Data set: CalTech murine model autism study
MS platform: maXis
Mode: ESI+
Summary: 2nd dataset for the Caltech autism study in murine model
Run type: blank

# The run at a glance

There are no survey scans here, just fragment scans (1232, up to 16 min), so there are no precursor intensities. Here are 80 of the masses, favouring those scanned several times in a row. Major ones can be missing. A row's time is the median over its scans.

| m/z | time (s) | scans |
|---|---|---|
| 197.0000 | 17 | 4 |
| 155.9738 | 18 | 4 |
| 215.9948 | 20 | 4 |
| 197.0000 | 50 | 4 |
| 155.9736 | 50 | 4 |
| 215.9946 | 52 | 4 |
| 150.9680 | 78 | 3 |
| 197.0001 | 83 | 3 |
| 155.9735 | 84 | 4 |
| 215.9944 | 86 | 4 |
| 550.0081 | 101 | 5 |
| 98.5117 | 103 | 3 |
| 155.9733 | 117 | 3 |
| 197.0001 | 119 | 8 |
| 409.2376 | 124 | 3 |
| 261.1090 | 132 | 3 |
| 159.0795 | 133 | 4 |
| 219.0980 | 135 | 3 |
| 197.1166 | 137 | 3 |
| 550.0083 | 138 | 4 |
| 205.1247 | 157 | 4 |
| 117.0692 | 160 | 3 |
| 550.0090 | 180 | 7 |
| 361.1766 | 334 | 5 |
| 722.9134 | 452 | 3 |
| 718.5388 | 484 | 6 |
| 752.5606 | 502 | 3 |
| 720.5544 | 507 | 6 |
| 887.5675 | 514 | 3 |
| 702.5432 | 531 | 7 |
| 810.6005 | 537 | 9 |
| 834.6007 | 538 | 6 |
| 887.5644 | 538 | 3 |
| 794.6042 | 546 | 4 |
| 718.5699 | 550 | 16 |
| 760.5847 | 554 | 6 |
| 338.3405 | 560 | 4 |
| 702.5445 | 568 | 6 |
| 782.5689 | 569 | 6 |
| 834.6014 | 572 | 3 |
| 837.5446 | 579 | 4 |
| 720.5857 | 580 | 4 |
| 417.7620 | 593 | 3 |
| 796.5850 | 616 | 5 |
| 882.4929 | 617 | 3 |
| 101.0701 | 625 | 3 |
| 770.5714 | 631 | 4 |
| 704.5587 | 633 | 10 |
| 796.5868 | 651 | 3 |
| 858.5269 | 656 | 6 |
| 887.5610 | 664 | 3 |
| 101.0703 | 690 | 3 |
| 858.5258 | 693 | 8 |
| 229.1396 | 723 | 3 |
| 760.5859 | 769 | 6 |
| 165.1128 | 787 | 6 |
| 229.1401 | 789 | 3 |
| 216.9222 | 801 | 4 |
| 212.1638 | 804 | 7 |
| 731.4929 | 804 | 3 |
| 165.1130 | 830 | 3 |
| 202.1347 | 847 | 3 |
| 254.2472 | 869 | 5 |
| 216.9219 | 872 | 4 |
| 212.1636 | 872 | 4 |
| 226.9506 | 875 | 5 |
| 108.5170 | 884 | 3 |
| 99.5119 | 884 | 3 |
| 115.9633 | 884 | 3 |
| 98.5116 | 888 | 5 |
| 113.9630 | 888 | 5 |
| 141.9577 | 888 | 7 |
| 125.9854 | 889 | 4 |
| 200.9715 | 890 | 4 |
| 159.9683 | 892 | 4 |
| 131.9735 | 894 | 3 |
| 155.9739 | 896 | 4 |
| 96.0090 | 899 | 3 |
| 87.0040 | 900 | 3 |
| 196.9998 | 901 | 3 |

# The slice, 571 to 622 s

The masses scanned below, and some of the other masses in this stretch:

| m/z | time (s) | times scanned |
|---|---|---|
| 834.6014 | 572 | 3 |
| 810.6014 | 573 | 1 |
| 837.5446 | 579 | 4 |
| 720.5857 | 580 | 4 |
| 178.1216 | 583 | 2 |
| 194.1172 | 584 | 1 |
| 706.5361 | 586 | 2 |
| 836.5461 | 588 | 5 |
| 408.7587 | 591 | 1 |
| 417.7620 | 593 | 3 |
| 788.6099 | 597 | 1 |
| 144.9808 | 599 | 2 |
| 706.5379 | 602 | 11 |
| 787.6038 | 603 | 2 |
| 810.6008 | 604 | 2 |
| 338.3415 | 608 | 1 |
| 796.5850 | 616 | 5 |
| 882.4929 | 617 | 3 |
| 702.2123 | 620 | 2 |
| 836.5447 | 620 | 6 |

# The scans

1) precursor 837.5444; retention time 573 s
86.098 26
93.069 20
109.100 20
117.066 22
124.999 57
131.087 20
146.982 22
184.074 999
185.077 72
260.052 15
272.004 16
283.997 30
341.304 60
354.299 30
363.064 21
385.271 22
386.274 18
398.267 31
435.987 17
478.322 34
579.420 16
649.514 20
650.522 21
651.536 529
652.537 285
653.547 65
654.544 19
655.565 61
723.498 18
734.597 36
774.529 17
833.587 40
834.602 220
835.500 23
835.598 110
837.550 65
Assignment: Lipid PS 40:6 (C46H78NO10P, [M+H]+); chains and positions are not fixed. The selected precursor is its M+1 isotope peak. Estimated probability 0.91.

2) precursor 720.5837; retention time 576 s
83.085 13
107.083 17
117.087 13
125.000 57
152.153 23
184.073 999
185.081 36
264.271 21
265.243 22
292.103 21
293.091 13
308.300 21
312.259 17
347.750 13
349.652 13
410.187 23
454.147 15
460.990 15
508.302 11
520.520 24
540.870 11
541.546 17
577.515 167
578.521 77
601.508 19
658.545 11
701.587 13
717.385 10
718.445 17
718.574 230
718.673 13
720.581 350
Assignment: Likely the lipid PC O-32:0 (C40H82NO7P, [M+H]+). Estimated probability 0.86.
Peak formulas, by exact mass:
- 720.581 precursor
- 577.515 C37H69O4+
- 184.073 C5H15NO4P+
- 125.000 C2H6O4P+

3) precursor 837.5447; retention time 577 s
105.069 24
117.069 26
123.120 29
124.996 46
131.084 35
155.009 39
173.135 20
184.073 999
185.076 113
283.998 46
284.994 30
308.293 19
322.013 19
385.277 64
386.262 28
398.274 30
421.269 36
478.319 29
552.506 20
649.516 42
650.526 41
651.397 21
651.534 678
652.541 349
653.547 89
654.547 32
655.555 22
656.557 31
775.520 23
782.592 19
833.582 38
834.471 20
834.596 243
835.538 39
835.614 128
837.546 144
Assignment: Likely the lipid PS 40:6 (C46H78NO10P, [M+H]+). The selected precursor is its M+1 isotope peak. Estimated probability 0.88.

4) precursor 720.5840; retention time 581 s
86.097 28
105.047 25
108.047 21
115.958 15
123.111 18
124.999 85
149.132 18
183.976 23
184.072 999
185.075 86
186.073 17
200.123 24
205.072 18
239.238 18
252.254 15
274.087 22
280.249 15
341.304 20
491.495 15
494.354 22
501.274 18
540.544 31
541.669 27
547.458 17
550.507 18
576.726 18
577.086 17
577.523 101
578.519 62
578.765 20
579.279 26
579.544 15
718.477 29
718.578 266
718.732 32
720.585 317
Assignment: Likely the lipid PC O-32:0 (C40H82NO7P, [M+H]+). Estimated probability 0.84.
Peak formulas, by exact mass:
- 720.585 precursor
- 184.072 C5H15NO4P+
- 124.999 C2H6O4P+

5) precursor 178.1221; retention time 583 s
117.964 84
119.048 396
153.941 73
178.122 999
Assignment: Ion formula C11H16NO+; adduct and structure open. Estimated probability 0.96.
Peak formulas, by exact mass:
- 178.122 precursor
- 119.048 C8H7O+ (C3H9N lost)

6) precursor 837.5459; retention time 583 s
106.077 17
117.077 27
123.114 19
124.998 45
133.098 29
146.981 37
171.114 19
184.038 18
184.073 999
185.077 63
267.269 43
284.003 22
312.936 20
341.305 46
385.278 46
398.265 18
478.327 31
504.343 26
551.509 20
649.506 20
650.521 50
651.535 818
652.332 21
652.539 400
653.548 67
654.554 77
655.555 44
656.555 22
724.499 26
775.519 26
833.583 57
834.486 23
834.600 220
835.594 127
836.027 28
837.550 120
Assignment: Lipid PS 40:6 (C46H78NO10P, [M+H]+); chains and positions are not fixed. The selected precursor is its M+1 isotope peak. Estimated probability 0.91.

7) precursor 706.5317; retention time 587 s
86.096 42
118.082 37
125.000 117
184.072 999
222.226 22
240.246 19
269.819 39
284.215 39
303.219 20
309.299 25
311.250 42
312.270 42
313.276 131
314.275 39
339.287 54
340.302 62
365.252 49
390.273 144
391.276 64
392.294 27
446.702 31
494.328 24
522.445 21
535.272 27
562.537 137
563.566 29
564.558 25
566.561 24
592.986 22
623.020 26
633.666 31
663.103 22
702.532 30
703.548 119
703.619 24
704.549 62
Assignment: Tentatively the lipid PC 30:0 (C38H76NO8P, [M+H]+). A better scan would help confirm this. Estimated probability 0.56.
Peak formulas, by exact mass:
- 390.273 C20H41NO4P+
- 339.287 C21H39O3+
- 312.270 C22H34N+
- 184.072 C5H15NO4P+
- 125.000 C2H6O4P+
- 86.096 C5H12N+

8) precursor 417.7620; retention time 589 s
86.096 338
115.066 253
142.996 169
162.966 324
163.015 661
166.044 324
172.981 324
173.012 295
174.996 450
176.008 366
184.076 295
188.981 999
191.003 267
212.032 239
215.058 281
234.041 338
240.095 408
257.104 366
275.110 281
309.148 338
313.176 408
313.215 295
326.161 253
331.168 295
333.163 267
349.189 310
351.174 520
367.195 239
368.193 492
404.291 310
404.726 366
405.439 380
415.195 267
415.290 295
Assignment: No confident match or formula.

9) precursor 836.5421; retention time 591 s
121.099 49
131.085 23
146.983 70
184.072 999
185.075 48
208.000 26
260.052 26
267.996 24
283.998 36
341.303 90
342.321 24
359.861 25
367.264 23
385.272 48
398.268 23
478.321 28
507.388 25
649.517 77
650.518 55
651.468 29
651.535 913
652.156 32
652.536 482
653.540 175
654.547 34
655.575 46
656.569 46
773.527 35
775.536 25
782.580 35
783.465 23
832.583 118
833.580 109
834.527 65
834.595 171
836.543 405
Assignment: Likely formula C46H78NO10P ([M+H]+, ion C46H79NO10P+). Estimated probability 0.96. Class: Glycerophospholipids.
Peak formulas, by exact mass:
- 836.543 precursor
- 341.303 C21H41O3+
- 184.072 C5H15NO4P+
- 146.983 C4H4O4P+

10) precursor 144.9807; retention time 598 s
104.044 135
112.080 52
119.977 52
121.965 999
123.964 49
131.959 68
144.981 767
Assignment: Ion formula probably C2H7ClO3P+. A better scan would help confirm this. Some main peaks are unassigned, so the spectrum may be mixed.

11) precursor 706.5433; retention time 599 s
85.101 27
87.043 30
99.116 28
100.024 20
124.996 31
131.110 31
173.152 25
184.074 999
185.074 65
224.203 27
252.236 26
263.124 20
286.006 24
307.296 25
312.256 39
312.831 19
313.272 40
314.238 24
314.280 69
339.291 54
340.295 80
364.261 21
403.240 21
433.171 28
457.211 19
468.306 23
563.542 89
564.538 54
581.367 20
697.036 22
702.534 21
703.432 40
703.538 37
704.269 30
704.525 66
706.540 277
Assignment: Tentatively the lipid PC 30:0 (C38H76NO8P, [M+H]+). A better scan would help confirm this. Estimated probability 0.69.
Peak formulas, by exact mass:
- 706.540 precursor
- 563.542 C37H71O3+
- 339.291 C21H39O3+

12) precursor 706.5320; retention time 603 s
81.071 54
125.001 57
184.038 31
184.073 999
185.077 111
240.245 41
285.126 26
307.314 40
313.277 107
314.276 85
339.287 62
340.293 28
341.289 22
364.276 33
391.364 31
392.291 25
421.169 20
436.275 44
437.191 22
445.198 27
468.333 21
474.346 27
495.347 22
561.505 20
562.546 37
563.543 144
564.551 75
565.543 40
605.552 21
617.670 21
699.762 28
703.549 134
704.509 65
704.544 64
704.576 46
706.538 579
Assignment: Tentatively the lipid PC 30:0 (C38H76NO8P, [M+H]+). A better scan would help confirm this. Estimated probability 0.68.
Peak formulas, by exact mass:
- 706.538 precursor
- 563.543 C37H71O3+
- 339.287 C21H39O3+
- 184.073 C5H15NO4P+
- 125.001 C2H6O4P+

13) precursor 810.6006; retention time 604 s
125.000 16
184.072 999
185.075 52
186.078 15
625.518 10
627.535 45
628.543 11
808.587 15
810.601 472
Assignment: PC 38:4, C46H84NO8P, [M+H]+; phosphatidylcholine by its class-specific fragments.
Peak formulas, by exact mass:
- 810.601 precursor
- 627.535 C41H71O4+
- 184.072 C5H15NO4P+

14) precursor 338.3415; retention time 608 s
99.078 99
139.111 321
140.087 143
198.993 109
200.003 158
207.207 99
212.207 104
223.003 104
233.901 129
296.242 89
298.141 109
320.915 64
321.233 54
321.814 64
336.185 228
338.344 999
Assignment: Ion formula probably C22H44NO+.

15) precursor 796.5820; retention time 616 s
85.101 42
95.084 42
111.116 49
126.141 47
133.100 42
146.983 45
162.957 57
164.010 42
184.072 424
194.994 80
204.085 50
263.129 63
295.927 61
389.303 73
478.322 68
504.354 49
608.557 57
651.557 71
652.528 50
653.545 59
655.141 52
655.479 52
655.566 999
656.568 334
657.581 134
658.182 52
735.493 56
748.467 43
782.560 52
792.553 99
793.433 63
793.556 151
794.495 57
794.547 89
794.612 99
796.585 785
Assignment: Ion formula C45H83NO8P+; adduct and structure open. Estimated probability 0.98.
Peak formulas, by exact mass:
- 796.585 precursor
- 657.581 C43H77O4+
- 655.566 C43H75O4+
- 608.557 C38H74NO4+
- 389.303 C25H41O3+
- 263.129 C15H19O4+
- 204.085 C8H14NO5+
- 184.072 C5H15NO4P+
- 164.010 C4H7NO4P+
- 146.983 C4H4O4P+
- 133.100 C10H13+
- 111.116 C8H15+
- 85.101 C6H13+

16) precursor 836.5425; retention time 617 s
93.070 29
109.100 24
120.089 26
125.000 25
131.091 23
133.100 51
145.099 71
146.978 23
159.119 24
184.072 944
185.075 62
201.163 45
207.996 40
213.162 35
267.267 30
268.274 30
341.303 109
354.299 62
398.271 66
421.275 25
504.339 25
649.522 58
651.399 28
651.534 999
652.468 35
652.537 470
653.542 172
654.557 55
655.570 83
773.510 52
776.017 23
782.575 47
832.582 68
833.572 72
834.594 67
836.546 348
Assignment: Likely formula C46H78NO10P ([M+H]+, ion C46H79NO10P+). Estimated probability 0.95.
Peak formulas, by exact mass:
- 836.546 precursor
- 773.510 C45H74O8P+ (CH5NO2 lost)
- 655.570 C43H75O4+
- 354.299 C21H40NO3+
- 341.303 C21H41O3+
- 201.163 C15H21+
- 184.072 C5H15NO4P+
- 133.100 C10H13+

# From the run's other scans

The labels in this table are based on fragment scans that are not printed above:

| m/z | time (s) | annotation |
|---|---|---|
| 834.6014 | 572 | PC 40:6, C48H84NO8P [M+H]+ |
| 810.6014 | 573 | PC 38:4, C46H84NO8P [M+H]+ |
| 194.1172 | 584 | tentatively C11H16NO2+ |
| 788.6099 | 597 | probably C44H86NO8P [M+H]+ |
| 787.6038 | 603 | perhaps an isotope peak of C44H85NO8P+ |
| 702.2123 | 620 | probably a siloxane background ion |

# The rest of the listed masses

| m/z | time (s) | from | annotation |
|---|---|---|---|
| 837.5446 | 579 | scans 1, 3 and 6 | perhaps an isotope peak of C46H79NO10P+ |
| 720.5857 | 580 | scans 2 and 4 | likely PC O-32:0, C40H82NO7P [M+H]+ |
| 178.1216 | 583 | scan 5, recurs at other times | C11H16NO+ (perhaps background, or a peak's tail) |
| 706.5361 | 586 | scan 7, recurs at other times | tentatively PC 30:0, C38H76NO8P [M+H]+ (perhaps background, or a peak's tail) |
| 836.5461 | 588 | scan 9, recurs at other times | probably C46H78NO10P [M+H]+ (perhaps background, or a peak's tail) |
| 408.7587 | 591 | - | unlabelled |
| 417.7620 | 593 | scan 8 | unlabelled |
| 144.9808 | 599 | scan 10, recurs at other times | tentatively C2H7ClO3P+ (the spectrum may be mixed) (perhaps background, or a peak's tail) |
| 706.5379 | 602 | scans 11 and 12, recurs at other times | tentatively PC 30:0, C38H76NO8P [M+H]+ (perhaps background, or a peak's tail) |
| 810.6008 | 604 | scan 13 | PC 38:4, C46H84NO8P [M+H]+ |
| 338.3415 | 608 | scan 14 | tentatively C22H44NO+ |
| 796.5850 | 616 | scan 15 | C45H83NO8P+ |
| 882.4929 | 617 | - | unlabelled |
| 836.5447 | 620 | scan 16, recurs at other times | probably C46H78NO10P [M+H]+ (perhaps background, or a peak's tail) |